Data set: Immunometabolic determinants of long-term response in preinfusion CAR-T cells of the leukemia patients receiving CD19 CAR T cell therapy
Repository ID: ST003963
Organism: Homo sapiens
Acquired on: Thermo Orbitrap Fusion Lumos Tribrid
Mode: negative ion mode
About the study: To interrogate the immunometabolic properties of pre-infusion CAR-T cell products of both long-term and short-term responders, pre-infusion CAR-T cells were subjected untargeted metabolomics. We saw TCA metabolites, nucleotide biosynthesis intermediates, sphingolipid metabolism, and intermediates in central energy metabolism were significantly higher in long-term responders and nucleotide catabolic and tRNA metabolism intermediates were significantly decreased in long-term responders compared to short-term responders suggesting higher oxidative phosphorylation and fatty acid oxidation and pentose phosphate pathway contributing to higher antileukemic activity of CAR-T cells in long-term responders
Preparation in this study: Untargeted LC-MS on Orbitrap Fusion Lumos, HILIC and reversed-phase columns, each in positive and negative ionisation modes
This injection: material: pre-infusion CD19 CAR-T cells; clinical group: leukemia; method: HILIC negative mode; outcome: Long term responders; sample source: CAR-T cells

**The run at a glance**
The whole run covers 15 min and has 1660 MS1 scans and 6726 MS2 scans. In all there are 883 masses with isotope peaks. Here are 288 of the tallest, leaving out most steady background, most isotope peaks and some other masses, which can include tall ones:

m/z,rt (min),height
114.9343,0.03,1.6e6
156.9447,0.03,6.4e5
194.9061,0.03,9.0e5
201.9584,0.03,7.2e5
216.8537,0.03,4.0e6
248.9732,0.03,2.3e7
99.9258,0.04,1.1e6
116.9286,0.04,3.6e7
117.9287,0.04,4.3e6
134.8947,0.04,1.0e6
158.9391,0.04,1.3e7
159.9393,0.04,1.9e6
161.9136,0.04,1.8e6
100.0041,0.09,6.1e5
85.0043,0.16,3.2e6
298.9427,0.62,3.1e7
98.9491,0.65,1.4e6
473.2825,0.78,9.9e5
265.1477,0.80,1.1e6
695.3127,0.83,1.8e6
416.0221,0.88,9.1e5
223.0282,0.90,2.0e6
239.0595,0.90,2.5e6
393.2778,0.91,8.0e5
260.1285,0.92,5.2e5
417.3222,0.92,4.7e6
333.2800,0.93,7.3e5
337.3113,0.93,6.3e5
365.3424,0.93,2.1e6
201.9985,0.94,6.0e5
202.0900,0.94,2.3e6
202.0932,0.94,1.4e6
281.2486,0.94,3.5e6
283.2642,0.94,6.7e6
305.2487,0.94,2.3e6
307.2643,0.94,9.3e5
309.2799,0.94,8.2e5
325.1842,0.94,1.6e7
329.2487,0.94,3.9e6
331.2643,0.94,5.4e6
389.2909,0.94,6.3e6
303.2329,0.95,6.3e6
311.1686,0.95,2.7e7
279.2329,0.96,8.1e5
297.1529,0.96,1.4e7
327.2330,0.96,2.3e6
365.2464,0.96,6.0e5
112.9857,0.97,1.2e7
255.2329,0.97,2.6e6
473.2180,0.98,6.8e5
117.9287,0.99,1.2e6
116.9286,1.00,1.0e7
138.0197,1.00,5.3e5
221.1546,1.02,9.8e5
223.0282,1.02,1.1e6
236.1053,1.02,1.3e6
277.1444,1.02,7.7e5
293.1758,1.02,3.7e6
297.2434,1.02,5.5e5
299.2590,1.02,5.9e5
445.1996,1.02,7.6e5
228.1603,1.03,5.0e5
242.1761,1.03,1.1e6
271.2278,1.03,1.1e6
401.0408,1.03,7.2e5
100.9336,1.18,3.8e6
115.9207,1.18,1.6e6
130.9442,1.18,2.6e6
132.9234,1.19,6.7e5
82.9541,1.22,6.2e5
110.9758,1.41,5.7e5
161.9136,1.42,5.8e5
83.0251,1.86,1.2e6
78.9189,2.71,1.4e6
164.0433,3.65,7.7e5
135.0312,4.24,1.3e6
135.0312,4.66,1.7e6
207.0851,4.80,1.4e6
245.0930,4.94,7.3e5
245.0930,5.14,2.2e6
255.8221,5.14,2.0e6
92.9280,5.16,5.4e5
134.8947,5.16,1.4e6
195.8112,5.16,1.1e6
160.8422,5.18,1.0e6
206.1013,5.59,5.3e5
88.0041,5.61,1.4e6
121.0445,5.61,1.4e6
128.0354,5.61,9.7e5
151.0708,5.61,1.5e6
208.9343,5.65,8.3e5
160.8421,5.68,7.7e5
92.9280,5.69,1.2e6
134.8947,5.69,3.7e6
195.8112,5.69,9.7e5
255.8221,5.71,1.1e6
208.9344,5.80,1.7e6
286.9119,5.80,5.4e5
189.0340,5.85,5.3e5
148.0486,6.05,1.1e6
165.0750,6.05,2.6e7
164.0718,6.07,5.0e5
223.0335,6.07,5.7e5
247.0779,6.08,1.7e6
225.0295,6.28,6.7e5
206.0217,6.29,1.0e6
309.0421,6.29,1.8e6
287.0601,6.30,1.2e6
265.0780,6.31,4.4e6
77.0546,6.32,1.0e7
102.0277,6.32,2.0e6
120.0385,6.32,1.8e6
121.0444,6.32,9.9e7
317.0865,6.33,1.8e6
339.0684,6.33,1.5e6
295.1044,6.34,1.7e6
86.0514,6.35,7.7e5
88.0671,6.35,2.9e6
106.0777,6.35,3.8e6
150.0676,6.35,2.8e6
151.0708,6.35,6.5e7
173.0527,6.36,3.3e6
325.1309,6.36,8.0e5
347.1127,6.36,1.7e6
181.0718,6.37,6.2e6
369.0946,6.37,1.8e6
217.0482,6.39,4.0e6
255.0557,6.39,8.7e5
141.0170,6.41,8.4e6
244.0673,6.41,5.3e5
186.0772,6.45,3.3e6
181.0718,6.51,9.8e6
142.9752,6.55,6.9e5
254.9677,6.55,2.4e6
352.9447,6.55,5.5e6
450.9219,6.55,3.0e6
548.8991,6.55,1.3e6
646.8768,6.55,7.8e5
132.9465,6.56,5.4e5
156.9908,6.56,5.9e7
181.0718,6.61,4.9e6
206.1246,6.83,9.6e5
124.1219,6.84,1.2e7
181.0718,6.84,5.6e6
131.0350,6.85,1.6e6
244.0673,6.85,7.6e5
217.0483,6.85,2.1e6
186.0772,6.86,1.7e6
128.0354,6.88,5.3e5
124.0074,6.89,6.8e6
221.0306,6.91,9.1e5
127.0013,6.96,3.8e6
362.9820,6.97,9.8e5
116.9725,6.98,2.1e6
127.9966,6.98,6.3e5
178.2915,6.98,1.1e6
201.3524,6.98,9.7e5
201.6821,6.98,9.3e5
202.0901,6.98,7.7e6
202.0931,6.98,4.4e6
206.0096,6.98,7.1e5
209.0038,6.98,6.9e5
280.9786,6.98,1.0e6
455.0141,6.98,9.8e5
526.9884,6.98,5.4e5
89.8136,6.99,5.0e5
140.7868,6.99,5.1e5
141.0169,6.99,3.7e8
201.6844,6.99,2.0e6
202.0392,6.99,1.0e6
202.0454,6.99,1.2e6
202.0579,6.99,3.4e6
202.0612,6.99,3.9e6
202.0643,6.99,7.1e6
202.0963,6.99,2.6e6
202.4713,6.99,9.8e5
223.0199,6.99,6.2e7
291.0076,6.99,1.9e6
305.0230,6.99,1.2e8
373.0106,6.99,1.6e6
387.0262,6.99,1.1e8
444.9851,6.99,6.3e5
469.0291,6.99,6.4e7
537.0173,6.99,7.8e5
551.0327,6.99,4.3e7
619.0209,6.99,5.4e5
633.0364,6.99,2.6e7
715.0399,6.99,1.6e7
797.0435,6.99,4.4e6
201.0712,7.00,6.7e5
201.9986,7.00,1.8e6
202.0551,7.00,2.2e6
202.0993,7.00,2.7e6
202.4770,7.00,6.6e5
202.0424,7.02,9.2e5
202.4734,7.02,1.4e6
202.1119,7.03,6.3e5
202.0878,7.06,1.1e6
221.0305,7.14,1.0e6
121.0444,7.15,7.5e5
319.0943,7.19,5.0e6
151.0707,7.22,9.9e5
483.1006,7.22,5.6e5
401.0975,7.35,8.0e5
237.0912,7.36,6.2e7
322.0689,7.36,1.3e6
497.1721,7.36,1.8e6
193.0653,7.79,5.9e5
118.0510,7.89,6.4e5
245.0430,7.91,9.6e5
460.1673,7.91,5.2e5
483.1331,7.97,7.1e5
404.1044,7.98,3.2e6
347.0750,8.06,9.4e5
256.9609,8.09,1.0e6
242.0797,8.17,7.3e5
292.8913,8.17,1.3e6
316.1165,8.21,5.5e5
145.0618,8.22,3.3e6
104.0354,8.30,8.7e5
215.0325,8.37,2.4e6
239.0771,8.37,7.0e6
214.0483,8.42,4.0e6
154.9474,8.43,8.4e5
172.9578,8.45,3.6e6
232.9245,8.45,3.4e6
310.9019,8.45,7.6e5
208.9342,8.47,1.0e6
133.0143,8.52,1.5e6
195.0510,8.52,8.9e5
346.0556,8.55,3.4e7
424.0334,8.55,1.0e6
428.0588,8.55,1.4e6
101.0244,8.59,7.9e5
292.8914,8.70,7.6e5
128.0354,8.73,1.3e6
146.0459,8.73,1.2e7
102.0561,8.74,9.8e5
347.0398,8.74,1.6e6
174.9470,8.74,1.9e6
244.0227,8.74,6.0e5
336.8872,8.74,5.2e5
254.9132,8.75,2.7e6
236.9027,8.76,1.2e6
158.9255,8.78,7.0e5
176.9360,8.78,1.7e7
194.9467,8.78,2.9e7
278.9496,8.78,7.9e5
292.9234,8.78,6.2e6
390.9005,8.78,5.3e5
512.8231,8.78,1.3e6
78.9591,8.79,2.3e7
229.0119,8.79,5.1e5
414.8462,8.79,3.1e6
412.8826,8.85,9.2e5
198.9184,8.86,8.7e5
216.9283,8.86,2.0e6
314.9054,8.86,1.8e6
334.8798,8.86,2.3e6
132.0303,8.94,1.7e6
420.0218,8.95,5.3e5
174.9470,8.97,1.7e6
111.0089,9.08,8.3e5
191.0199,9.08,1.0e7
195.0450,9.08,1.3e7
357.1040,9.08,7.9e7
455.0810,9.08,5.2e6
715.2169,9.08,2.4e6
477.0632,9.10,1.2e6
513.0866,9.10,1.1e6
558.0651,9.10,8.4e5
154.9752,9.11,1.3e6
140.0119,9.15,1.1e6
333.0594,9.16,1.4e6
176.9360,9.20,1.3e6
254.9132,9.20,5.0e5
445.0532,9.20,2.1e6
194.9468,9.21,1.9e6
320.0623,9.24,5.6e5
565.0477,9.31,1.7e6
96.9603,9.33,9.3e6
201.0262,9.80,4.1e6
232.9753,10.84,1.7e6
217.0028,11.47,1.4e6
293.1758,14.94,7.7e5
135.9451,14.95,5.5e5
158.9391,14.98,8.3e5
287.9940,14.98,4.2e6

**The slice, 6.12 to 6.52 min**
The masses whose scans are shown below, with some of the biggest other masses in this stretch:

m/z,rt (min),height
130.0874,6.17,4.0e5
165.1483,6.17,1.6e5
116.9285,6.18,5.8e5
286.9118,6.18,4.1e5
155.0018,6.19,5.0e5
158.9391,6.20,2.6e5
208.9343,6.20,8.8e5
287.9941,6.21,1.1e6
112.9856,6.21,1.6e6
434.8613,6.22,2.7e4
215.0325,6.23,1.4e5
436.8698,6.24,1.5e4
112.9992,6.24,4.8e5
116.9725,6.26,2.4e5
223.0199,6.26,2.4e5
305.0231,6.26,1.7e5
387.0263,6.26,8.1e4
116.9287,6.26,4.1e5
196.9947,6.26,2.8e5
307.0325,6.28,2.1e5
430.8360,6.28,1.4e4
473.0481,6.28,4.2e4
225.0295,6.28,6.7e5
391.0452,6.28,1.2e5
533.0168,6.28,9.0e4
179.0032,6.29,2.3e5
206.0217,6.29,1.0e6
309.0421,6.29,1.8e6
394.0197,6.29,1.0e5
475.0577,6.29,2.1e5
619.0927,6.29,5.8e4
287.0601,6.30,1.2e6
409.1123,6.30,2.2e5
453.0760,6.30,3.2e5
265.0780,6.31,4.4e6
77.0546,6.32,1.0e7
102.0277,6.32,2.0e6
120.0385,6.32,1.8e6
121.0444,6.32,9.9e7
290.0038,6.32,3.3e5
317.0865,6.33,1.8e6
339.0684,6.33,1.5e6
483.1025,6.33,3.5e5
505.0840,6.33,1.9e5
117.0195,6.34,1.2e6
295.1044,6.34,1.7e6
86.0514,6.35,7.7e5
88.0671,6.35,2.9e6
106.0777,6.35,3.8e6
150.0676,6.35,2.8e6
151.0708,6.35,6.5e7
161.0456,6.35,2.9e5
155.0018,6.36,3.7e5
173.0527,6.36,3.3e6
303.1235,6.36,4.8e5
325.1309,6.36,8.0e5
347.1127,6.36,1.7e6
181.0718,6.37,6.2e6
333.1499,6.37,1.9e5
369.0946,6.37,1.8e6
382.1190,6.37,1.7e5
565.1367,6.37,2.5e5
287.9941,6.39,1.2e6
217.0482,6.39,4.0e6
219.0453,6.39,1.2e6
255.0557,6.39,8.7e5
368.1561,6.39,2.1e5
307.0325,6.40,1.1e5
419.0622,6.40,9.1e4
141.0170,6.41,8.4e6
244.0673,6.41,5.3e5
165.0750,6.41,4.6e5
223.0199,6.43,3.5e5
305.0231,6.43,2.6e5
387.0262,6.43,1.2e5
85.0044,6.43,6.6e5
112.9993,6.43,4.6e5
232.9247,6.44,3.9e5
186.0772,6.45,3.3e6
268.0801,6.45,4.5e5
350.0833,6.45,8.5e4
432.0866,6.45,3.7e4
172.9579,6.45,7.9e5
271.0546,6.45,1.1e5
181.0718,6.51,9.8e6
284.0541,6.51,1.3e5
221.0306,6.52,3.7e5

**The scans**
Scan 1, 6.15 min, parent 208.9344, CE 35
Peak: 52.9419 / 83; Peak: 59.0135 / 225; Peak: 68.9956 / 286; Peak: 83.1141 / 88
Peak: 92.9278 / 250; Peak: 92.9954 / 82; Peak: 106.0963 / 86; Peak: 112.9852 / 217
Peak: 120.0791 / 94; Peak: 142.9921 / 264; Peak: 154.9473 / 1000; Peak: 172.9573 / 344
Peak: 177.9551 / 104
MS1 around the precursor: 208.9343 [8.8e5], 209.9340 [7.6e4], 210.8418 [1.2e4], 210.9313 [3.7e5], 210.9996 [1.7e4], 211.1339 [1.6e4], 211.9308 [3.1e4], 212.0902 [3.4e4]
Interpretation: Neutral losses: HCl to 172.9573. No confident formula. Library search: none.

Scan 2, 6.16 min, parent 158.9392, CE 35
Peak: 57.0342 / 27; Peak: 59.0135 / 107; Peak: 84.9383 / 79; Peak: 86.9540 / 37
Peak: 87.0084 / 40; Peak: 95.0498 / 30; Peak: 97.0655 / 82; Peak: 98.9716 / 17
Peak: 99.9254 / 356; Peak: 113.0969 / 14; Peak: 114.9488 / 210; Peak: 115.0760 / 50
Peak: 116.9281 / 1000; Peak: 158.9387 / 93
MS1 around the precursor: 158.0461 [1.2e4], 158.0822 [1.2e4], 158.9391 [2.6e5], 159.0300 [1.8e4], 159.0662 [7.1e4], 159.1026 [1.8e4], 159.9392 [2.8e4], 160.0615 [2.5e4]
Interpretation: Likely inorganic or metal-containing ion.

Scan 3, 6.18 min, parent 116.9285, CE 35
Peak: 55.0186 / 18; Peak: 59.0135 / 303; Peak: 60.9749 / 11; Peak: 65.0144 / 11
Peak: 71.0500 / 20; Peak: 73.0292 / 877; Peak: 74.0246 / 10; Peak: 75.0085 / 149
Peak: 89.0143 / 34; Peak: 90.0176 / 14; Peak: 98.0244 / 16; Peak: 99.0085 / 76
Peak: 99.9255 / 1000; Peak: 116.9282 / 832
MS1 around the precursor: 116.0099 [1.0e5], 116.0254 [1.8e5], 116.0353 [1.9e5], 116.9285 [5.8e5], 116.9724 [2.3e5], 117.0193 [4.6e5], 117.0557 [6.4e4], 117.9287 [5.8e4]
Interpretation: Likely inorganic or metal-containing ion. This scan alone may not settle the call. The spectrum may be mixed.

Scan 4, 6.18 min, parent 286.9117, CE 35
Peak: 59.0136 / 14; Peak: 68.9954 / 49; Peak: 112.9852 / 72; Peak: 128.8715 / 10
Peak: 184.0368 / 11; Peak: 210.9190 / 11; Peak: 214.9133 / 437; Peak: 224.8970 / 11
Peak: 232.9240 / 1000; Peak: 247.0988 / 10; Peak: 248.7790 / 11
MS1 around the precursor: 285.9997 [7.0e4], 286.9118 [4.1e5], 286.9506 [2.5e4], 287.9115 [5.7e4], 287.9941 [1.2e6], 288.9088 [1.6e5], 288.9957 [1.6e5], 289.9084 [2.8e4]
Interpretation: Likely inorganic or metal-containing ion.

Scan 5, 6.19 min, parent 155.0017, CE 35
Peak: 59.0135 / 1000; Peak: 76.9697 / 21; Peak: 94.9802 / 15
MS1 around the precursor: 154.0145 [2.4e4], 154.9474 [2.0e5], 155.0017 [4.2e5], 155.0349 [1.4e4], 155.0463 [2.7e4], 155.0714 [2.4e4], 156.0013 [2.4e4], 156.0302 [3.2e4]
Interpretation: Best ion formula, uncertain: C3H7O5S-. This spectrum alone may not be enough to confirm it.
Candidates for C3H8O5S [M-H]-, with the chance of each: LLQ, O=S(=O)(O)CC(O)CO, p=45%; 2,2-dihydroxypropane-1-sulfonic acid, CC(O)(O)CS(=O)(=O)O, p=3%; none of these, p=52%
Peak assignments: 59.0135 C2H3O2- (loss of CH4O3S)

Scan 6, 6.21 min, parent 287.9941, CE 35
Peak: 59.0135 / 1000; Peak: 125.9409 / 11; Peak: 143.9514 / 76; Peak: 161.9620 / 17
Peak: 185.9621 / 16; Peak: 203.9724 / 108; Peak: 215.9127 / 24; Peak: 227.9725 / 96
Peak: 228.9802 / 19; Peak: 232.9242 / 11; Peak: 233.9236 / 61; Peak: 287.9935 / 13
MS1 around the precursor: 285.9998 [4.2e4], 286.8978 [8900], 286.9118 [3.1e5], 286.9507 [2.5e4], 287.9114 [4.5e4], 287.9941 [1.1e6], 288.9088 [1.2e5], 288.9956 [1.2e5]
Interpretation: By mass alone: 59.0135 C2H3O2-. Candidate ion formulas, none certain: C8H8N3O5P2- 0.33. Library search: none.

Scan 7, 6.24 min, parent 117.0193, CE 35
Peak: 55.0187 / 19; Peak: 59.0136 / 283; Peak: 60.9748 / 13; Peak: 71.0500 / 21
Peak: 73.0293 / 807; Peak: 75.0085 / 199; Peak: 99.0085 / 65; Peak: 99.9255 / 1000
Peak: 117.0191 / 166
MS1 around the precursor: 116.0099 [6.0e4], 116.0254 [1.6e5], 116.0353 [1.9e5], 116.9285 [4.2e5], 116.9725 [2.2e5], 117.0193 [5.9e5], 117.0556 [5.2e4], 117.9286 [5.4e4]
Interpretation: Tentatively Succinic acid, O=C(O)CCC(=O)O (C4H6O4, [M-H]-). The spectrum may be mixed.
Candidates for C4H6O4 [M-H]-, with the chance of each: Succinic acid, O=C(O)CCC(=O)O, p=63%; none of these, p=37%
Peak assignments: 59.0136 C2H3O2- (loss of C2H2O2); 73.0293 C3H5O2- (loss of CO2); 75.0085 C2H3O3- (loss of C2H2O); 99.0085 C4H3O3- (loss of H2O); 117.0191 C4H5O4- precursor

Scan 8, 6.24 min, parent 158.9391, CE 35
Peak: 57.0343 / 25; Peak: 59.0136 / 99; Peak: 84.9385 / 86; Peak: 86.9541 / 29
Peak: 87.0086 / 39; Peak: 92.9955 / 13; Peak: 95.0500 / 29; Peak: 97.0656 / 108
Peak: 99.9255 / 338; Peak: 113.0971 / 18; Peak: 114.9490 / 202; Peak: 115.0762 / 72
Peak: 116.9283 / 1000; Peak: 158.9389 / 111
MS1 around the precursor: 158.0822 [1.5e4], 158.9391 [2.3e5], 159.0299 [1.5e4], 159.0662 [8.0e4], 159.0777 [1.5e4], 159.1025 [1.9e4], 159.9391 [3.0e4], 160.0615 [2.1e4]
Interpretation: Likely inorganic or metal-containing ion.

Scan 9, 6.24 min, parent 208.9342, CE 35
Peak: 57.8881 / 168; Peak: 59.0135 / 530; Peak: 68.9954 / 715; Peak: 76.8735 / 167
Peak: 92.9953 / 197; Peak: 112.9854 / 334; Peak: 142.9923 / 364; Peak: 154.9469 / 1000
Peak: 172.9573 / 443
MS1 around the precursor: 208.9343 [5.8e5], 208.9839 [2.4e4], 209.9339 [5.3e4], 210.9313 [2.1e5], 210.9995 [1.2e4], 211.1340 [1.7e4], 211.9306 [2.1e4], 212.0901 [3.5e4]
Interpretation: Neutral losses: HCl to 172.9573. No confident formula. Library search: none.

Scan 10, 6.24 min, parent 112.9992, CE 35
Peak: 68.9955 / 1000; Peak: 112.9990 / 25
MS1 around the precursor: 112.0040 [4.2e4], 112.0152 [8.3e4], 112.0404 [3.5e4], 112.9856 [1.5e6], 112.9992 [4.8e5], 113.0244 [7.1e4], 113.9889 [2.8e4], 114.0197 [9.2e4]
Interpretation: Best ion formula, uncertain: C3HN2O3-. This scan alone may not settle the call. Much of the strong signal is not assigned to this ion. The spectrum may be mixed.

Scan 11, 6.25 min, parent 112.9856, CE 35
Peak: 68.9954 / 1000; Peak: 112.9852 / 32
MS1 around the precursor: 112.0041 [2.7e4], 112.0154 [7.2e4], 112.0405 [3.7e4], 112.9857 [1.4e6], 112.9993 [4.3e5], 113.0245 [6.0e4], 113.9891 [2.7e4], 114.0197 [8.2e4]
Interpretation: Likely Trifluoroacetic acid, O=C(O)C(F)(F)F (C2HF3O2, [M-H]-). This scan alone may not settle the call.
Candidates for C2HF3O2 [M-H]-, with the chance of each: Trifluoroacetic acid, O=C(O)C(F)(F)F, p=77%; none of these, p=23%
Peak assignments: 68.9954 CF3- (loss of CO2); 112.9852 C2F3O2- precursor

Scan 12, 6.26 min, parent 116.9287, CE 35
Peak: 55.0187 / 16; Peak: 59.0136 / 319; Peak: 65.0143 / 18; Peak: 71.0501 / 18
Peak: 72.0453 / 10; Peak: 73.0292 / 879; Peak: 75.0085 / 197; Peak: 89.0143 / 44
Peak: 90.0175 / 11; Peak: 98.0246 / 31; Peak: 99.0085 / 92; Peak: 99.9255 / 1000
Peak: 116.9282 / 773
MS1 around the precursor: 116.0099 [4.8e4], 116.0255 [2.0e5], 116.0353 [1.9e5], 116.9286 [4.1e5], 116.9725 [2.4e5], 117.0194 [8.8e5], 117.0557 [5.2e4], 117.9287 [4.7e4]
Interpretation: No confident formula. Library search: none. The spectrum may be mixed.

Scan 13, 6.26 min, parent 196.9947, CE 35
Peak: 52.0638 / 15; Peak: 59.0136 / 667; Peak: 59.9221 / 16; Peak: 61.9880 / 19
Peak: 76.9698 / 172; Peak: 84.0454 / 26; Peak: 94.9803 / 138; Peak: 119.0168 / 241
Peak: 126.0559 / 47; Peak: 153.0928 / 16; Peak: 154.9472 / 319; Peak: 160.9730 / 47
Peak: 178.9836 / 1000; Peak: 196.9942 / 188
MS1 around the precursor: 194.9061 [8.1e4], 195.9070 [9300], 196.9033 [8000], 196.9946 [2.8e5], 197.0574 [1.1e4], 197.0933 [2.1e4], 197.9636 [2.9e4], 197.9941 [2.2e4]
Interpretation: Neutral losses: H2O to 178.9836, C3H6 to 154.9472. Candidate ion formulas, none certain: C5H9O4S2- 0.88. The first would be C5H10O4S2 as [M-H]-. If C5H9O4S2-: fragments: 178.9836 C5H7O3S2-, 160.9730 C5H5O2S2-, 154.9472 C2H3O4S2-, 119.0168 C4H7O2S-, 94.9803 CH3O3S-, 76.9698 CHO2S-, 59.0136 C2H3O2-. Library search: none.

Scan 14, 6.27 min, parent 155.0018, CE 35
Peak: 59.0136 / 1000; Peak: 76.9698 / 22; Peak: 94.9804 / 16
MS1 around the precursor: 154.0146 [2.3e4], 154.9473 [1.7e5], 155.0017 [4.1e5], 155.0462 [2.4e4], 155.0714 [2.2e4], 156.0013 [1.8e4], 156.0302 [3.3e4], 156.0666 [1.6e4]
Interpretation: Best ion formula, uncertain: C3H7O5S-. This spectrum alone may not be enough to confirm it.
Candidates for C3H8O5S [M-H]-, with the chance of each: LLQ, O=S(=O)(O)CC(O)CO, p=45%; 2,2-dihydroxypropane-1-sulfonic acid, CC(O)(O)CS(=O)(=O)O, p=3%; none of these, p=52%
Peak assignments: 59.0136 C2H3O2- (loss of CH4O3S)

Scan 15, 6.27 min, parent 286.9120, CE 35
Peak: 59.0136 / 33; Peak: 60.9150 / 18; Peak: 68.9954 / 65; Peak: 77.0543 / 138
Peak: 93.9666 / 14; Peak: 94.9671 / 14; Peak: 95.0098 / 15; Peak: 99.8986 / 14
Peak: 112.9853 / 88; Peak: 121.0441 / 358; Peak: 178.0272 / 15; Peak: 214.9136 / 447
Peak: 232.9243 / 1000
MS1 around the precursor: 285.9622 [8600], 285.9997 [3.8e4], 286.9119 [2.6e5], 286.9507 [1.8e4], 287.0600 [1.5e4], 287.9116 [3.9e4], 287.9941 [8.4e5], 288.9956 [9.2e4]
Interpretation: Likely inorganic or metal-containing ion.

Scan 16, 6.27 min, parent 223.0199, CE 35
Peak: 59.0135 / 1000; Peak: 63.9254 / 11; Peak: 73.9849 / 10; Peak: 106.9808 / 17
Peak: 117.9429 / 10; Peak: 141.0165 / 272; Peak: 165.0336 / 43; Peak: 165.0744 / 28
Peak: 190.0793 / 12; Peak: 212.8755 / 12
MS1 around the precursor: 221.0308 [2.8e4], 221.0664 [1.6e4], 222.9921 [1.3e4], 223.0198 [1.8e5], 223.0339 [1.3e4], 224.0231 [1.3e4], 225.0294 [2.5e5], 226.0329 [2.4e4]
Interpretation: Likely salt cluster ion: C6H9O6Na2-.

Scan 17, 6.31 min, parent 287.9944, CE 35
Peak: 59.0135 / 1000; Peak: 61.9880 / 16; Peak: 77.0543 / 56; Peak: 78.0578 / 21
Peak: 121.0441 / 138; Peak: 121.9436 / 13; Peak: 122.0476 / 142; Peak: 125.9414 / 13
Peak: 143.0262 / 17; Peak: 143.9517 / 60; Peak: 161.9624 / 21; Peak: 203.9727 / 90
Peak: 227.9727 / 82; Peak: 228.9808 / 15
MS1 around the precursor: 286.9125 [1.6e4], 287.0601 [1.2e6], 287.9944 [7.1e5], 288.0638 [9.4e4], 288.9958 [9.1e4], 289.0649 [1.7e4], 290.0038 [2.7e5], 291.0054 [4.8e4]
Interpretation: Candidate ion formulas, none certain: C8H8N3O5P2- 0.61. The first would be C8H9N3O5P2 as [M-H]-. If C8H8N3O5P2-: fragments: 227.9727 C6H4N3O3P2-, 203.9727 C4H4N3O3P2-, 59.0135 C2H3O2-. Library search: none.

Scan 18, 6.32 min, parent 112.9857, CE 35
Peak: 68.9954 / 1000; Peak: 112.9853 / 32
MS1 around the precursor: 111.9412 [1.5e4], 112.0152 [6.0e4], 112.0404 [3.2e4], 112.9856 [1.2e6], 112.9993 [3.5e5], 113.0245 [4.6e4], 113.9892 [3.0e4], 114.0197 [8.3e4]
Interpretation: Likely Trifluoroacetic acid, O=C(O)C(F)(F)F (C2HF3O2, [M-H]-). This scan alone may not settle the call.
Candidates for C2HF3O2 [M-H]-, with the chance of each: Trifluoroacetic acid, O=C(O)C(F)(F)F, p=77%; none of these, p=23%
Peak assignments: 68.9954 CF3- (loss of CO2); 112.9853 C2F3O2- precursor

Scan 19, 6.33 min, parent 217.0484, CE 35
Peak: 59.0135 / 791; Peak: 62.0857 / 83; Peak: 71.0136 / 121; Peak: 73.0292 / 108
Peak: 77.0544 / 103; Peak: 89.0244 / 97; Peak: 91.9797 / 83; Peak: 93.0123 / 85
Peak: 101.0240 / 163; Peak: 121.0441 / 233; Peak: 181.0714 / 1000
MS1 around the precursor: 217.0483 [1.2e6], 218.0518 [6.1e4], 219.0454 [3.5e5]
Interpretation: [M+Cl]- of C6H14O6; a weak lead is Mannitol, OCC(O)C(O)C(O)C(O)CO or something close to it.
Peak assignments: 59.0135 C2H3O2-; 71.0136 C3H3O2-; 73.0292 C3H5O2-; 89.0244 C3H5O3-; 101.0240 C4H5O3-; 181.0714 C6H13O6- (loss of HCl)

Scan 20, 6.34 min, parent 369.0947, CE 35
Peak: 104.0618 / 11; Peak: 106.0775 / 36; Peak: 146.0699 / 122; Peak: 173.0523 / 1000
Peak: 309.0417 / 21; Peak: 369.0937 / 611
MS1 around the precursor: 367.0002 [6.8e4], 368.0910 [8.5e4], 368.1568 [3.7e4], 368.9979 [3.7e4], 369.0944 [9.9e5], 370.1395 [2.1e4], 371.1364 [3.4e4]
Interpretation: Candidate ion formulas, none certain: C13H22O10P- 0.09. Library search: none.

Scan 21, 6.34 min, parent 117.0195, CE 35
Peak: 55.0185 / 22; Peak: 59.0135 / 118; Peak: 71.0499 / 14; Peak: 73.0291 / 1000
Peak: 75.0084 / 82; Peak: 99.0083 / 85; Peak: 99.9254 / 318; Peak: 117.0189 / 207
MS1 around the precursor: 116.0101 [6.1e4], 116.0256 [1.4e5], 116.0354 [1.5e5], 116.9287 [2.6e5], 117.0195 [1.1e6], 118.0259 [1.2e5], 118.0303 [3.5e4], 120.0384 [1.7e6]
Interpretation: Tentatively Succinic acid, O=C(O)CCC(=O)O (C4H6O4, [M-H]-).
Candidates for C4H6O4 [M-H]-, with the chance of each: Succinic acid, O=C(O)CCC(=O)O, p=63%; none of these, p=37%
Peak assignments: 59.0135 C2H3O2- (loss of C2H2O2); 73.0291 C3H5O2- (loss of CO2); 75.0084 C2H3O3- (loss of C2H2O); 99.0083 C4H3O3- (loss of H2O); 117.0189 C4H5O4- precursor

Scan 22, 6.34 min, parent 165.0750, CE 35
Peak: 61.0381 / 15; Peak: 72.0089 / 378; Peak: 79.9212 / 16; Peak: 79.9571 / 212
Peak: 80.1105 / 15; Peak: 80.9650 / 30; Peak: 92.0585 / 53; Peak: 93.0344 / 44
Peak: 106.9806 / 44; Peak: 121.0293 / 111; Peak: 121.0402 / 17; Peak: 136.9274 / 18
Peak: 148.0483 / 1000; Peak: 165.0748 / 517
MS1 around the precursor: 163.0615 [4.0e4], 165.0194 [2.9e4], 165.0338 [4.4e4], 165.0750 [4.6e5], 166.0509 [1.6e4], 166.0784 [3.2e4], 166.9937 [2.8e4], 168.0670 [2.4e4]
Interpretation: Neutral losses: NH3 to 148.0483. No confident formula. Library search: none.

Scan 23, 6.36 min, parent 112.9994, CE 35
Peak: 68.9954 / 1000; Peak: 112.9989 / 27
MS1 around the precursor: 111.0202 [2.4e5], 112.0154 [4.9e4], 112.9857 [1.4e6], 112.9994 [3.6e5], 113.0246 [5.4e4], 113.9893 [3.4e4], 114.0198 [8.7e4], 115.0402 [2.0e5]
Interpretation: Best ion formula, uncertain: C3HN2O3-. This scan alone may not settle the call. Much of the strong signal is not assigned to this ion. The spectrum may be mixed.

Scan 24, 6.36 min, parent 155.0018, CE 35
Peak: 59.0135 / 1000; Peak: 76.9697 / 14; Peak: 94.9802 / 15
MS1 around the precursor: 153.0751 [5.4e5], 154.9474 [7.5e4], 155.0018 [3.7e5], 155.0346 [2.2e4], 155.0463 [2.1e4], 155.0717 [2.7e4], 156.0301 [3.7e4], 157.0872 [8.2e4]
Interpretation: Best ion formula, uncertain: C3H7O5S-. This spectrum alone may not be enough to confirm it.
Candidates for C3H8O5S [M-H]-, with the chance of each: LLQ, O=S(=O)(O)CC(O)CO, p=45%; 2,2-dihydroxypropane-1-sulfonic acid, CC(O)(O)CS(=O)(=O)O, p=3%; none of these, p=52%
Peak assignments: 59.0135 C2H3O2- (loss of CH4O3S)

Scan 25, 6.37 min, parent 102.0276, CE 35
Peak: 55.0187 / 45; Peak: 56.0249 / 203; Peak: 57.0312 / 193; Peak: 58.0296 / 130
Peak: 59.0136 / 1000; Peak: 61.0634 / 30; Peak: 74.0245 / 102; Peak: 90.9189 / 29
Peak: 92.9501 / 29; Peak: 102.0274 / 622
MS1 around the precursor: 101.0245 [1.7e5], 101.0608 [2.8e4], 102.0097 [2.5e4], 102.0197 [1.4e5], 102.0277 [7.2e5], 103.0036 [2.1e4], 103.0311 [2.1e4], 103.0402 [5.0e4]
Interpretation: No confident formula. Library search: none.

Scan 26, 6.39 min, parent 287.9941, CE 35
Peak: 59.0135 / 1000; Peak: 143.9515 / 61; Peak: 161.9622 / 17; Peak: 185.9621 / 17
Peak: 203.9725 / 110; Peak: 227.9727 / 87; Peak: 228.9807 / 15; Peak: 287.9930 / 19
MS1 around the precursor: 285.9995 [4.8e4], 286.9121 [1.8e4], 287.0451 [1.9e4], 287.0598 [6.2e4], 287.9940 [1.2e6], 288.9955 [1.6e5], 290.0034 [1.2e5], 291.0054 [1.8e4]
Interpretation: By mass alone: 59.0135 C2H3O2-. Candidate ion formulas, none certain: C8H8N3O5P2- 0.34. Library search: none.

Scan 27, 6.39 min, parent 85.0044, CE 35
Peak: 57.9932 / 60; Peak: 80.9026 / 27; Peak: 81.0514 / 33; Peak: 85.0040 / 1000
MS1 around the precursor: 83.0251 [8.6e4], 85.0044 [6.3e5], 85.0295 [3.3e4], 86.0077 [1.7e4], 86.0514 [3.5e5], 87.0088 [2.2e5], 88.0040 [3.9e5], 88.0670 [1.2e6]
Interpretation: C2HN2O2-; most likely C2H2N2O2 as [M-H]-. No structure assigned.
Candidates for C2H2N2O2 [M-H]-, with the chance of each: 1-cyano-N-hydroxyformamide, N#CC(=O)NO, p=14%; none of these, p=86%
Peak assignments: 57.9932 CNO2- (loss of HCN); 85.0040 C2HN2O2- precursor

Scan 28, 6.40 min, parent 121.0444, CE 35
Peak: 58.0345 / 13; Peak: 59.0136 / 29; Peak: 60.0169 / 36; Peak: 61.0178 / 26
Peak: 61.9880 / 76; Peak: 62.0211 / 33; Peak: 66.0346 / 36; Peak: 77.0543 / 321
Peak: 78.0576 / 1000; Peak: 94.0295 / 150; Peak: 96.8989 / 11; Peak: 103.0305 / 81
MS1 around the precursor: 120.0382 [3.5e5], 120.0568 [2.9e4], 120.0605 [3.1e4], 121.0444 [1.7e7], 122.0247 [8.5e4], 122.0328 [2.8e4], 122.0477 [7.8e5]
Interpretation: Neutral losses: CO2 to 77.0543. No confident formula. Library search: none.

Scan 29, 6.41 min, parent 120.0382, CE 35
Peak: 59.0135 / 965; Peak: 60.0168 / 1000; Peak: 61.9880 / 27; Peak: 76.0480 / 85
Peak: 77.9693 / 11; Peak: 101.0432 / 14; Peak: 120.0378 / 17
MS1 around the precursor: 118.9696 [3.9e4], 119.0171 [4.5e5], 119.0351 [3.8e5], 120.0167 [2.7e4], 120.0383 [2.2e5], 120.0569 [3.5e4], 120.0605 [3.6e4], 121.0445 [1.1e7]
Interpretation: Neutral losses: C2H4O2 to 60.0168. No confident formula. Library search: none.

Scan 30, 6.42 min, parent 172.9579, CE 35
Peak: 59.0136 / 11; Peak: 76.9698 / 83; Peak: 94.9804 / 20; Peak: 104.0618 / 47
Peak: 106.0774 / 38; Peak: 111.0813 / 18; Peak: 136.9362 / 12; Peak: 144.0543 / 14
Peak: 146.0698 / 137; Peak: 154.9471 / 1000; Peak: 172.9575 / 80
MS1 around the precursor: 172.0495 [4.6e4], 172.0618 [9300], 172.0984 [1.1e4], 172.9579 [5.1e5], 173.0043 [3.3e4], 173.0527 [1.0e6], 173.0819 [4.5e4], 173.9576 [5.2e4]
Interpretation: Likely inorganic or metal-containing ion. This scan alone may not settle the call. The spectrum may be mixed.

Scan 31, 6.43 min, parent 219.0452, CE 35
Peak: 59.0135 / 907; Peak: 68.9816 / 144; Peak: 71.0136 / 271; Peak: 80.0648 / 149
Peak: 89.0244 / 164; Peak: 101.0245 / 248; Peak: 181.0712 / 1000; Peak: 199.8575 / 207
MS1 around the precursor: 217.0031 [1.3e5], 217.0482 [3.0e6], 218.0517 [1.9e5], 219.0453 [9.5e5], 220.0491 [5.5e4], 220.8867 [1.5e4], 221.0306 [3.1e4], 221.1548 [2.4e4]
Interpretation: Likely Mannitol, OCC(O)C(O)C(O)C(O)CO or a close isomer (C6H14O6, [M+Cl]-). The selected precursor is its M+2 isotope peak.

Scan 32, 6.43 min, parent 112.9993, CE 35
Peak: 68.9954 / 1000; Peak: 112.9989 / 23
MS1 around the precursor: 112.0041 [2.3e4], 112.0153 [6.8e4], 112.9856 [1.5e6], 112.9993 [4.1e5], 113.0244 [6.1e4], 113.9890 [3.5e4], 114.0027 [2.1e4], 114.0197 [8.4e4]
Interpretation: Best ion formula, uncertain: C3HN2O3-. This scan alone may not settle the call. Much of the strong signal is not assigned to this ion. The spectrum may be mixed.

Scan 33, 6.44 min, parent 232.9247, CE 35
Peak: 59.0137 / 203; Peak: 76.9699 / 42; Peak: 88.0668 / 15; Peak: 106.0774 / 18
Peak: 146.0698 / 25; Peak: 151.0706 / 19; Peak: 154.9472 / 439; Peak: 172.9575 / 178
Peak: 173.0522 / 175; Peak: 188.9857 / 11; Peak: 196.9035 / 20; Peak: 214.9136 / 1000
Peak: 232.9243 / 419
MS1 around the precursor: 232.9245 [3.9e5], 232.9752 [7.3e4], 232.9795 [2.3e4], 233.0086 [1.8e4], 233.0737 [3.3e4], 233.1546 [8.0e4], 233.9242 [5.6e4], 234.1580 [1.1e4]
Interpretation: Likely inorganic or metal-containing ion.

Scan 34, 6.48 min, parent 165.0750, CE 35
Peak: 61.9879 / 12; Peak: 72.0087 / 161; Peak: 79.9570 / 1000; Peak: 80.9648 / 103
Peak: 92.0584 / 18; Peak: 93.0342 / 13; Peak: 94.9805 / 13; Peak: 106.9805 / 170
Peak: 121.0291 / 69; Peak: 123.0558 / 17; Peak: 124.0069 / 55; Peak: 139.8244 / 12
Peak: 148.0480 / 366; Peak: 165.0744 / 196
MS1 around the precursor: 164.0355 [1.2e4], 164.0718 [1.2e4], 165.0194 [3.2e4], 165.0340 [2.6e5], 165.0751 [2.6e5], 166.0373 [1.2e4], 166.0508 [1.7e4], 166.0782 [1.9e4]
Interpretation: Neutral losses: NH3 to 148.0480. No confident formula. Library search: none. The spectrum may be mixed.

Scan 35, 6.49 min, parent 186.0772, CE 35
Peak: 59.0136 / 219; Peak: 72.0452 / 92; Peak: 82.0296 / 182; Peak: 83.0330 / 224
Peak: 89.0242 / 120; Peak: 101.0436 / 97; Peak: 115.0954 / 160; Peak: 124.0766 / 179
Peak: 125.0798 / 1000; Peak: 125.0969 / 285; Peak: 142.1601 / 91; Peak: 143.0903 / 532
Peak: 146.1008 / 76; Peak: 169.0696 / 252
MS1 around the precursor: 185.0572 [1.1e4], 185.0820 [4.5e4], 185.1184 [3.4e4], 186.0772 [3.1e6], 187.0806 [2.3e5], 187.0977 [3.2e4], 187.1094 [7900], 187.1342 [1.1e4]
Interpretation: Best ion formula, uncertain: C8H12NO4-. Much of the strong signal is not assigned to this ion.

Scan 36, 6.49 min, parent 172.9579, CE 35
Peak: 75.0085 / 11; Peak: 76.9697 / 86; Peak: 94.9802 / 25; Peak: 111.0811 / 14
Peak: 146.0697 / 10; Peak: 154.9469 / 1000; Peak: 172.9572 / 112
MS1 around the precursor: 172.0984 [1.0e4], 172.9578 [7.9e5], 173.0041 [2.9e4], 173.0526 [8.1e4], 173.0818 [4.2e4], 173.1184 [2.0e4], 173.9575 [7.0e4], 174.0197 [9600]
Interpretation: Likely inorganic or metal-containing ion.

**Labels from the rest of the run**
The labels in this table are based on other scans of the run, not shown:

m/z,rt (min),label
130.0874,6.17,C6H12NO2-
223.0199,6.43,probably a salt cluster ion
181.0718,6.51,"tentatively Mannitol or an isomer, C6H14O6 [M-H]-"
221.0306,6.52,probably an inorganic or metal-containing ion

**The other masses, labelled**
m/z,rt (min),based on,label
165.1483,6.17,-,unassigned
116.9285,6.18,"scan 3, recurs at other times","probably an inorganic or metal-containing ion (perhaps background, or a peak's tail)"
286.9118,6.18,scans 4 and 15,probably an inorganic or metal-containing ion
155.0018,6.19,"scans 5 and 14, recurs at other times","tentatively C3H7O5S- (perhaps background, or a peak's tail)"
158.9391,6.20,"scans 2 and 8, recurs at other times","probably an inorganic or metal-containing ion (perhaps background, or a peak's tail)"
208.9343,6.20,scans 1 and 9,unassigned
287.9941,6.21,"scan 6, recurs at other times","unassigned (perhaps background, or a peak's tail)"
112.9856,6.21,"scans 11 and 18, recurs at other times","likely Trifluoroacetic acid, C2HF3O2 [M-H]-, usually a lab contaminant (perhaps background, or a peak's tail)"
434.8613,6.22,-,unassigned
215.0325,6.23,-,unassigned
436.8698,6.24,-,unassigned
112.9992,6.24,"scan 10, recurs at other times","tentatively C3HN2O3- (the spectrum may be mixed) (perhaps background, or a peak's tail)"
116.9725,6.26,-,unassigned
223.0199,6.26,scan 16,probably a salt cluster ion
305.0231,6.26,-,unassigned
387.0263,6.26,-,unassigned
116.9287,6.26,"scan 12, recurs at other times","unassigned (perhaps background, or a peak's tail)"
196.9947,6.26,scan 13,unassigned
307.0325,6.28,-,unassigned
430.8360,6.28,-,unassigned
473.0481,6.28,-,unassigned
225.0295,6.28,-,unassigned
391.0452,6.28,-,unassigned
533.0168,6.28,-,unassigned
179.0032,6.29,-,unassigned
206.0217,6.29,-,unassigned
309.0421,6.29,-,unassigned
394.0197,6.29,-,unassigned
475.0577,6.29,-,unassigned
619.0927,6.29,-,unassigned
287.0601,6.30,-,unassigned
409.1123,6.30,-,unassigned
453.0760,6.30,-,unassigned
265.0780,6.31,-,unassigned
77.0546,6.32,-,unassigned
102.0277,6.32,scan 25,unassigned
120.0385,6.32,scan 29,unassigned
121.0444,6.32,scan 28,unassigned
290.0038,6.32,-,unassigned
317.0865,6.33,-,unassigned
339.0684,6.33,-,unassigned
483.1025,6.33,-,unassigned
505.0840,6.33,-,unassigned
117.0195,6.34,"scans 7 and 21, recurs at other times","tentatively Succinic acid, C4H6O4 [M-H]- (the spectrum may be mixed) (perhaps background, or a peak's tail)"
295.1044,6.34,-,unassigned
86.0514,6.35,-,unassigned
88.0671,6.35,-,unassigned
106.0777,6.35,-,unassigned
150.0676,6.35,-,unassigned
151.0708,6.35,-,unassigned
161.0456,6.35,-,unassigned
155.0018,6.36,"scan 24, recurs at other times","tentatively C3H7O5S- (perhaps background, or a peak's tail)"
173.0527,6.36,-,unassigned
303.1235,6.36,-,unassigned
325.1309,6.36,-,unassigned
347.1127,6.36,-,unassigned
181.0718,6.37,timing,probably [M-H]- of the molecule that gives 217.0482 (tentatively Mannitol or an isomer)
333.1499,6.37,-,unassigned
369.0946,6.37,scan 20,unassigned
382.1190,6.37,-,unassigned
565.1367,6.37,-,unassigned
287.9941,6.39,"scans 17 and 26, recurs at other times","unassigned (perhaps background, or a peak's tail)"
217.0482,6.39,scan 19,"tentatively Mannitol or an isomer, C6H14O6 [M+Cl]-"
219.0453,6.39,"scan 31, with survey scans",probably an isotope peak of 217.0482
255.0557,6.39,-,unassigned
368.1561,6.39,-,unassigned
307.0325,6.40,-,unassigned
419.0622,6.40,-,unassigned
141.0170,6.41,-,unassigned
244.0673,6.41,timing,probably [M+NO3]- of the molecule that gives 217.0482 (tentatively Mannitol or an isomer)
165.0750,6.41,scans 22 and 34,unassigned
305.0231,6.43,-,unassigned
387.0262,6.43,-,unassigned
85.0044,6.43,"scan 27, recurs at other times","probably C2H2N2O2 [M-H]- (perhaps background, or a peak's tail)"
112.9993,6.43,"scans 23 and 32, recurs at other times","tentatively C3HN2O3- (the spectrum may be mixed) (perhaps background, or a peak's tail)"
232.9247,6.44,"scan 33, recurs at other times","probably an inorganic or metal-containing ion (perhaps background, or a peak's tail)"
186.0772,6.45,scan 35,tentatively C8H12NO4- (the spectrum may be mixed)
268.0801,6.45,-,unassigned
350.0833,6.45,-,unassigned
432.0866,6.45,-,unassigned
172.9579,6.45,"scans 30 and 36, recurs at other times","probably an inorganic or metal-containing ion (perhaps background, or a peak's tail)"
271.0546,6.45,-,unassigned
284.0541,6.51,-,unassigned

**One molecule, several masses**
- At 6.39 min, 3 masses probably come from one molecule, tentatively Mannitol or an isomer (C6H14O6): 217.0482 [M+Cl]-, 181.0718 [M-H]- and 244.0673 [M+NO3]-.